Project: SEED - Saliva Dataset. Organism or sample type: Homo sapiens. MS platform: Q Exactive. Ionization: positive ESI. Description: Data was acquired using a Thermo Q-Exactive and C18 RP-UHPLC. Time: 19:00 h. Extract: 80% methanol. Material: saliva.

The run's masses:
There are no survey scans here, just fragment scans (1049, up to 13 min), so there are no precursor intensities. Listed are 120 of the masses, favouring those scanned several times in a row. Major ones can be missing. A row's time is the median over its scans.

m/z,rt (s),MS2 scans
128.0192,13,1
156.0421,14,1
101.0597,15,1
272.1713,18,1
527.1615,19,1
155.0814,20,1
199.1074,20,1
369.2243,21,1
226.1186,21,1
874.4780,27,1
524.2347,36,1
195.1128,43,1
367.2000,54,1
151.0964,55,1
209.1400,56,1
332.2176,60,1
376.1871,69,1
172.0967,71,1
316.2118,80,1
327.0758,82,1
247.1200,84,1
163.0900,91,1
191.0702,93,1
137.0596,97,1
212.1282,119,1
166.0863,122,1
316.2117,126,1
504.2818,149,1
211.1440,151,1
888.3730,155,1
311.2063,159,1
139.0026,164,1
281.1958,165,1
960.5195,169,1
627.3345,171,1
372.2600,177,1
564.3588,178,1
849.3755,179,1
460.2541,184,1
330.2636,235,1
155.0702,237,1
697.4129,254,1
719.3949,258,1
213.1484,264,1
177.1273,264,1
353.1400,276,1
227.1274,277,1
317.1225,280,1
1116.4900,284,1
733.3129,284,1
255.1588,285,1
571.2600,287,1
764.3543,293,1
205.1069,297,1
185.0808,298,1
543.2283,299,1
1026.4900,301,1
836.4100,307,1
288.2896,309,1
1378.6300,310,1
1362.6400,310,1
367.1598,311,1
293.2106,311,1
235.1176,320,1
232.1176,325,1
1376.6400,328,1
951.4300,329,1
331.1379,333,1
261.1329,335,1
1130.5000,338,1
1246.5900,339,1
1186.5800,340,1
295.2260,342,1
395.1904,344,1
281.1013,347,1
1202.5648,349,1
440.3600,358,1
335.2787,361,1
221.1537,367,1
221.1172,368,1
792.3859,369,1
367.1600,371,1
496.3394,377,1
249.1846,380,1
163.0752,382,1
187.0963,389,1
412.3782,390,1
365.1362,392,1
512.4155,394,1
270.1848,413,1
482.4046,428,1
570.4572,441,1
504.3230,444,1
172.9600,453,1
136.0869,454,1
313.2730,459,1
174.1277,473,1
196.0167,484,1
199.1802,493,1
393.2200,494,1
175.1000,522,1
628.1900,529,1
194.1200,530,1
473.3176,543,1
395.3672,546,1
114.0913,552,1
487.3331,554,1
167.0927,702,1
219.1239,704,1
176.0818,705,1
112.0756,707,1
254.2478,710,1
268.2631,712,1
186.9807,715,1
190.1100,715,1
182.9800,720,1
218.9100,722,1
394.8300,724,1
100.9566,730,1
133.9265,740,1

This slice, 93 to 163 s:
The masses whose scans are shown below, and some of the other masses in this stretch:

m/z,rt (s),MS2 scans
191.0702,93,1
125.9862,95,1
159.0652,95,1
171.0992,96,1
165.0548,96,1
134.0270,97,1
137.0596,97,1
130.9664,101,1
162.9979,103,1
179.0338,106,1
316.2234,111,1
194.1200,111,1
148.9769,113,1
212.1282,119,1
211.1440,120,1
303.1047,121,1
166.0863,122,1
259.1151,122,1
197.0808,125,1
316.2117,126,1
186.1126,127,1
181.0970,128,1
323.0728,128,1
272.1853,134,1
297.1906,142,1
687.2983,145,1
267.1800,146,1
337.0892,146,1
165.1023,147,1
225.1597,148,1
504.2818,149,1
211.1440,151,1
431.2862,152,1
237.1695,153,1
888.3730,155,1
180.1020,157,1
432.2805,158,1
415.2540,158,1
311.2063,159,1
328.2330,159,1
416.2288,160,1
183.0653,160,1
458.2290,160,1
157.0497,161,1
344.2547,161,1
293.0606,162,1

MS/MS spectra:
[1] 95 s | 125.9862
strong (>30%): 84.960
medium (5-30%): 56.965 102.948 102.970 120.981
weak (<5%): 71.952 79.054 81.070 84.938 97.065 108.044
Reads as calcium adduct ion (CaC3H4NO2+).

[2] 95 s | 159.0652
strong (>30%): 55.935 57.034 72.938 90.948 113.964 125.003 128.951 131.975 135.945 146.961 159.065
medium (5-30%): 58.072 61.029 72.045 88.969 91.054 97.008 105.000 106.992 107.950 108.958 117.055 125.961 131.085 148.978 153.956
Best ion formula, uncertain: C7H11O4+. Much of the strong signal is not assigned to this ion.

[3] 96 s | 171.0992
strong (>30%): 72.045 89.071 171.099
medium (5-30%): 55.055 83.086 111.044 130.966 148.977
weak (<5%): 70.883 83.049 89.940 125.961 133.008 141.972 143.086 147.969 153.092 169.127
Best ion formula, uncertain: C7H16NaO3+. Another ion of the same compound would help confirm this.

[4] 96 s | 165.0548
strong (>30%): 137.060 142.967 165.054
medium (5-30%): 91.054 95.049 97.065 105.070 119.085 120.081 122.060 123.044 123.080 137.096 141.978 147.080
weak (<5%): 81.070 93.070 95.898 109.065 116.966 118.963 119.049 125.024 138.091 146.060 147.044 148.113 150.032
Neutral losses: H2O to 147.044, CO to 137.060, C2H2O to 123.044, C2H2O3 to 91.054. Small ions: 137.060 C8H9O2+, 125.024 C6H5O3+, 123.044 C7H7O2+, 109.065 C7H9O+, 105.070 C8H9+, 95.049 C6H7O+, 93.070 C7H9+, 91.054 C7H7+. Formula: undetermined. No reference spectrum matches.

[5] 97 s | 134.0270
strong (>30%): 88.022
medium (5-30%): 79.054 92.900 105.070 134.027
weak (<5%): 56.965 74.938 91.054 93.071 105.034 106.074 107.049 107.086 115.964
Neutral losses: CH2O2 to 88.022. Formula: undetermined. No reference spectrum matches.

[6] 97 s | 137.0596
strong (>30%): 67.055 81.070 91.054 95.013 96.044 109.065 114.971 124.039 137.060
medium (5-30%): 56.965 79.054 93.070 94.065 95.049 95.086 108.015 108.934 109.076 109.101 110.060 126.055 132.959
Likely formula C8H8O2 ([M+H]+, ion C8H9O2+).

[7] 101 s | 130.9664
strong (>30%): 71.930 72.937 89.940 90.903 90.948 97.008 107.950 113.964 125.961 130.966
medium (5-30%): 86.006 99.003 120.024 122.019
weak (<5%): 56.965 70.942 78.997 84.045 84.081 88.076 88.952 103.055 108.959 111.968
Likely inorganic or metal-containing ion.

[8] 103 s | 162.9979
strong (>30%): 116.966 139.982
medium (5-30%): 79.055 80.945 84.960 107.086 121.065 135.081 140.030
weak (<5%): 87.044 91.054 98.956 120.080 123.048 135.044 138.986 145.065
Likely inorganic or metal-containing ion.

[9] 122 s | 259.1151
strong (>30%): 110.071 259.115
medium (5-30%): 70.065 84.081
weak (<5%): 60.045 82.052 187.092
Small ions: 110.071 C5H8N3+, 84.081 C5H10N+, 70.065 C4H8N+, 60.045 C2H6NO+. Tentative formulas, best first: C8H15N6O4+ 0.22. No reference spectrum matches.

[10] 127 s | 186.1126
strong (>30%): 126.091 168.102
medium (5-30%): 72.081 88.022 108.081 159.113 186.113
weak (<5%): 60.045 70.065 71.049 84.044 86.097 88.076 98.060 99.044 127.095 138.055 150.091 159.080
Composition C9H16NO3+; not identified further.
Fragment ions: m/z 186.113 C9H16NO3+ (precursor) | m/z 168.102 C9H14NO2+ | m/z 138.055 C7H8NO2+ | m/z 126.091 C7H12NO+ | m/z 108.081 C7H10N+ | m/z 72.081 C4H10N+ | m/z 70.065 C4H8N+ | m/z 60.045 C2H6NO+

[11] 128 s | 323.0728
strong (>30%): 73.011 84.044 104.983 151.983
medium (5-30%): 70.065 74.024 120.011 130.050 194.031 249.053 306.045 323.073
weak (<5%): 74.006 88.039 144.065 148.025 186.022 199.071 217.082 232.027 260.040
Likely gamma-glutamyl-S-allylmercaptocysteine, C=CCSSCC(NC(=O)CCC(N)C(=O)O)C(=O)O (C11H18N2O5S2, [M+H]+).
Fragment ions: m/z 323.073 C11H19N2O5S2+ (precursor) | m/z 260.040 C10H14NO3S2+ | m/z 249.053 C8H13N2O5S+ | m/z 232.027 C8H10NO5S+ | m/z 194.031 C6H12NO2S2+ | m/z 186.022 C7H8NO3S+ | m/z 151.983 C3H6NO2S2+ | m/z 130.050 C5H8NO3+ | m/z 120.011 C3H6NO2S+ | m/z 84.044 C4H6NO+ | m/z 74.024 C2H4NO2+ | m/z 74.006 C2H4NS+ | m/z 73.011 C3H5S+ | m/z 70.065 C4H8N+
Chance of each structure for C11H18N2O5S2 [M+H]+: gamma-glutamyl-S-allylmercaptocysteine, C=CCSSCC(NC(=O)CCC(N)C(=O)O)C(=O)O (0.73) | other (0.27)

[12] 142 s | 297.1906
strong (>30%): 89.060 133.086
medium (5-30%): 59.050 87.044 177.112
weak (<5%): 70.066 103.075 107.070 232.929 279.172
Likely formula C13H28O7 ([M+H]+, ion C13H29O7+). Likely class: Organooxygen compounds.
Fragment ions: m/z 177.112 C8H17O4+ | m/z 133.086 C6H13O3+ | m/z 89.060 C4H9O2+ | m/z 87.044 C4H7O2+ | m/z 59.050 C3H7O+
Chance of each structure for C13H28O7 [M+H]+: hexaethylene glycol monomethyl ether, COCCOCCOCCOCCOCCOCCO (0.19) | CC(CO)OCCOCCOCCOCCOCCO (in silico) (0.11) | OCCCOCCOCCOCCOCCOCCO (0.10) | CC(O)COCCOCCOCCOCCOCCO (0.09) | other (0.51)

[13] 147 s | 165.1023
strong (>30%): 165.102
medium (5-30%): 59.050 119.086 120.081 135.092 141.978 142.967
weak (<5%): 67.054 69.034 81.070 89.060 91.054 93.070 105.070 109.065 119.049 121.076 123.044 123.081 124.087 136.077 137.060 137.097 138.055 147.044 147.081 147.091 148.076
Likely formula C9H12N2O ([M+H]+, ion C9H13N2O+).
Fragment ions: m/z 165.102 C9H13N2O+ (precursor) | m/z 148.076 C9H10NO+ | m/z 147.091 C9H11N2+ | m/z 135.092 C8H11N2+ | m/z 123.081 C8H11O+ | m/z 121.076 C7H9N2+ | m/z 120.081 C8H10N+ | m/z 119.049 C8H7O+ | m/z 109.065 C7H9O+ | m/z 105.070 C8H9+ | m/z 93.070 C7H9+ | m/z 91.054 C7H7+ | m/z 81.070 C6H9+ | m/z 69.034 C4H5O+ | m/z 67.054 C5H7+ | m/z 59.050 C3H7O+

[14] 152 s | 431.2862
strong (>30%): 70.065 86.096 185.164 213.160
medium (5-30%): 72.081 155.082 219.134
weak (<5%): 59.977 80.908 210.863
Likely formula C20H38N4O6 ([M+H]+, ion C20H39N4O6+).
Fragment ions: m/z 219.134 C9H19N2O4+ | m/z 213.160 C11H21N2O2+ | m/z 185.164 C10H21N2O+ | m/z 155.082 C7H11N2O2+ | m/z 86.096 C5H12N+ | m/z 72.081 C4H10N+ | m/z 70.065 C4H8N+

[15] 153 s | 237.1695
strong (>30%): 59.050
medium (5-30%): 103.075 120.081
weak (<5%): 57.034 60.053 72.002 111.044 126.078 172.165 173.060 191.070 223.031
Likely formula C11H24O5 ([M+H]+, ion C11H25O5+). Likely class: Organooxygen compounds.
Fragment ions: m/z 111.044 C6H7O2+ | m/z 103.075 C5H11O2+ | m/z 59.050 C3H7O+ | m/z 57.034 C3H5O+

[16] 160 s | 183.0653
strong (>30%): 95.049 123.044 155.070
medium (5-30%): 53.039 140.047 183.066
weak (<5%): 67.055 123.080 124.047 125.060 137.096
Level 2: Syringaldehyde | C9H10O4 | [M+H]+ | O=Cc1cc(OC)c(O)c(OC)c1 A positional isomer or stereoisomer could give the same spectrum. Belongs to Phenols.
Fragment ions: m/z 183.066 C9H11O4+ (precursor) | m/z 155.070 C8H11O3+ | m/z 140.047 C7H8O3+• | m/z 123.044 C7H7O2+ | m/z 95.049 C6H7O+ | m/z 67.055 C5H7+ | m/z 53.039 C4H5+

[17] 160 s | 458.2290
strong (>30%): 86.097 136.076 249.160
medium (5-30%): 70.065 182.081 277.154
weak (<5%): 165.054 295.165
Likely formula C24H31N3O6 ([M+H]+, ion C24H32N3O6+). Likely class: Polypeptides.
Fragment ions: m/z 277.154 C15H21N2O3+ | m/z 249.160 C14H21N2O2+ | m/z 182.081 C9H12NO3+ | m/z 136.076 C8H10NO+ | m/z 86.097 C5H12N+ | m/z 70.065 C4H8N+
Chance of each structure for C24H31N3O6 [M+H]+: Tyr-Leu-Tyr, CC(C)CC(NC(=O)C(N)Cc1ccc(O)cc1)C(=O)NC(Cc1ccc(O)cc1)C(=O)O (0.45) | other (0.55)

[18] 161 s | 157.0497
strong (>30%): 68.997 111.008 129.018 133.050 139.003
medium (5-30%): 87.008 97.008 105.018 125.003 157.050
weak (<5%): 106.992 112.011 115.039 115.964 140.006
Composition C7H9O4+; not identified further.
Fragment ions: m/z 157.050 C7H9O4+ (precursor) | m/z 129.018 C5H5O4+ | m/z 111.008 C5H3O3+ | m/z 105.018 C3H5O4+ | m/z 87.008 C3H3O3+ | m/z 68.997 C3HO2+

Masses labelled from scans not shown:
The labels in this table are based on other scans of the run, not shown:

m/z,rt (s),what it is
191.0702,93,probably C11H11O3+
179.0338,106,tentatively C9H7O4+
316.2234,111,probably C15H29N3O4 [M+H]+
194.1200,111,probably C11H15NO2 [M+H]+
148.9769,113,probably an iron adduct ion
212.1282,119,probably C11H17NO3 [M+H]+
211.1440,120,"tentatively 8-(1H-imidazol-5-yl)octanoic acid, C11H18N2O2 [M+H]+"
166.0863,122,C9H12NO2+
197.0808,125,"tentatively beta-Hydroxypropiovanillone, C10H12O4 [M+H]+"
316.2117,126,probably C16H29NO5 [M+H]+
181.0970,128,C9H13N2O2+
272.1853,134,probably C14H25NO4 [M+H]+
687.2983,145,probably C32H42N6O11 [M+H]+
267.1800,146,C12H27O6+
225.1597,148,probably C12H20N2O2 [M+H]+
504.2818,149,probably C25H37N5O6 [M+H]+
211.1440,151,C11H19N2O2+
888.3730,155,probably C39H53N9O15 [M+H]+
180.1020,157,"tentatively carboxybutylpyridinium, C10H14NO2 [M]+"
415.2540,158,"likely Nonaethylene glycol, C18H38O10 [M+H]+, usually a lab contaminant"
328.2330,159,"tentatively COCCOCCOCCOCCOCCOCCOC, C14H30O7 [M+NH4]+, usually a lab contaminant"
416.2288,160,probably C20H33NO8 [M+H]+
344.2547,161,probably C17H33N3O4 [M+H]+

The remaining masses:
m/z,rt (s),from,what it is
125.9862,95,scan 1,probably a calcium adduct ion
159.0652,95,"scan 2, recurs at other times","tentatively C7H11O4+ (the spectrum may be mixed) (perhaps background, or a peak's tail)"
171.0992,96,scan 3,tentatively C7H16NaO3+
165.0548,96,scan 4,unlabelled
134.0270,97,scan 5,unlabelled
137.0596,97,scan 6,probably C8H8O2 [M+H]+
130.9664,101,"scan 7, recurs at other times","probably an inorganic or metal-containing ion (perhaps background, or a peak's tail)"
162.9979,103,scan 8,probably an inorganic or metal-containing ion
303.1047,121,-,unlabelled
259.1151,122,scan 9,unlabelled
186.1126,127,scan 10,C9H16NO3+
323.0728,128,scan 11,"likely gamma-glutamyl-S-allylmercaptocysteine, C11H18N2O5S2 [M+H]+"
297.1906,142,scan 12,probably C13H28O7 [M+H]+
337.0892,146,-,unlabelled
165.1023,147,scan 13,probably C9H12N2O [M+H]+
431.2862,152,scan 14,probably C20H38N4O6 [M+H]+
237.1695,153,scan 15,probably C11H24O5 [M+H]+
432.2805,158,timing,"probably [M+NH4]+ of the molecule that gives 415.2540 (likely Nonaethylene glycol), usually a lab contaminant"
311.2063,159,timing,"probably [M+H]+ of the molecule that gives 328.2330 (tentatively COCCOCCOCCOCCOCCOCCOC), usually a lab contaminant"
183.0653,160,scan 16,"putatively Syringaldehyde, C9H10O4 [M+H]+"
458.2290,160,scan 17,probably C24H31N3O6 [M+H]+
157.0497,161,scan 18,C7H9O4+
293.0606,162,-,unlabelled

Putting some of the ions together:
- At 158 s, 2 masses probably come from one molecule, likely Nonaethylene glycol (C18H38O10), usually a lab contaminant: 415.2540 [M+H]+ and 432.2805 [M+NH4]+.
- At 159 s, 2 masses probably come from one molecule, tentatively COCCOCCOCCOCCOCCOCCOC (C14H30O7), usually a lab contaminant: 328.2330 [M+NH4]+ and 311.2063 [M+H]+.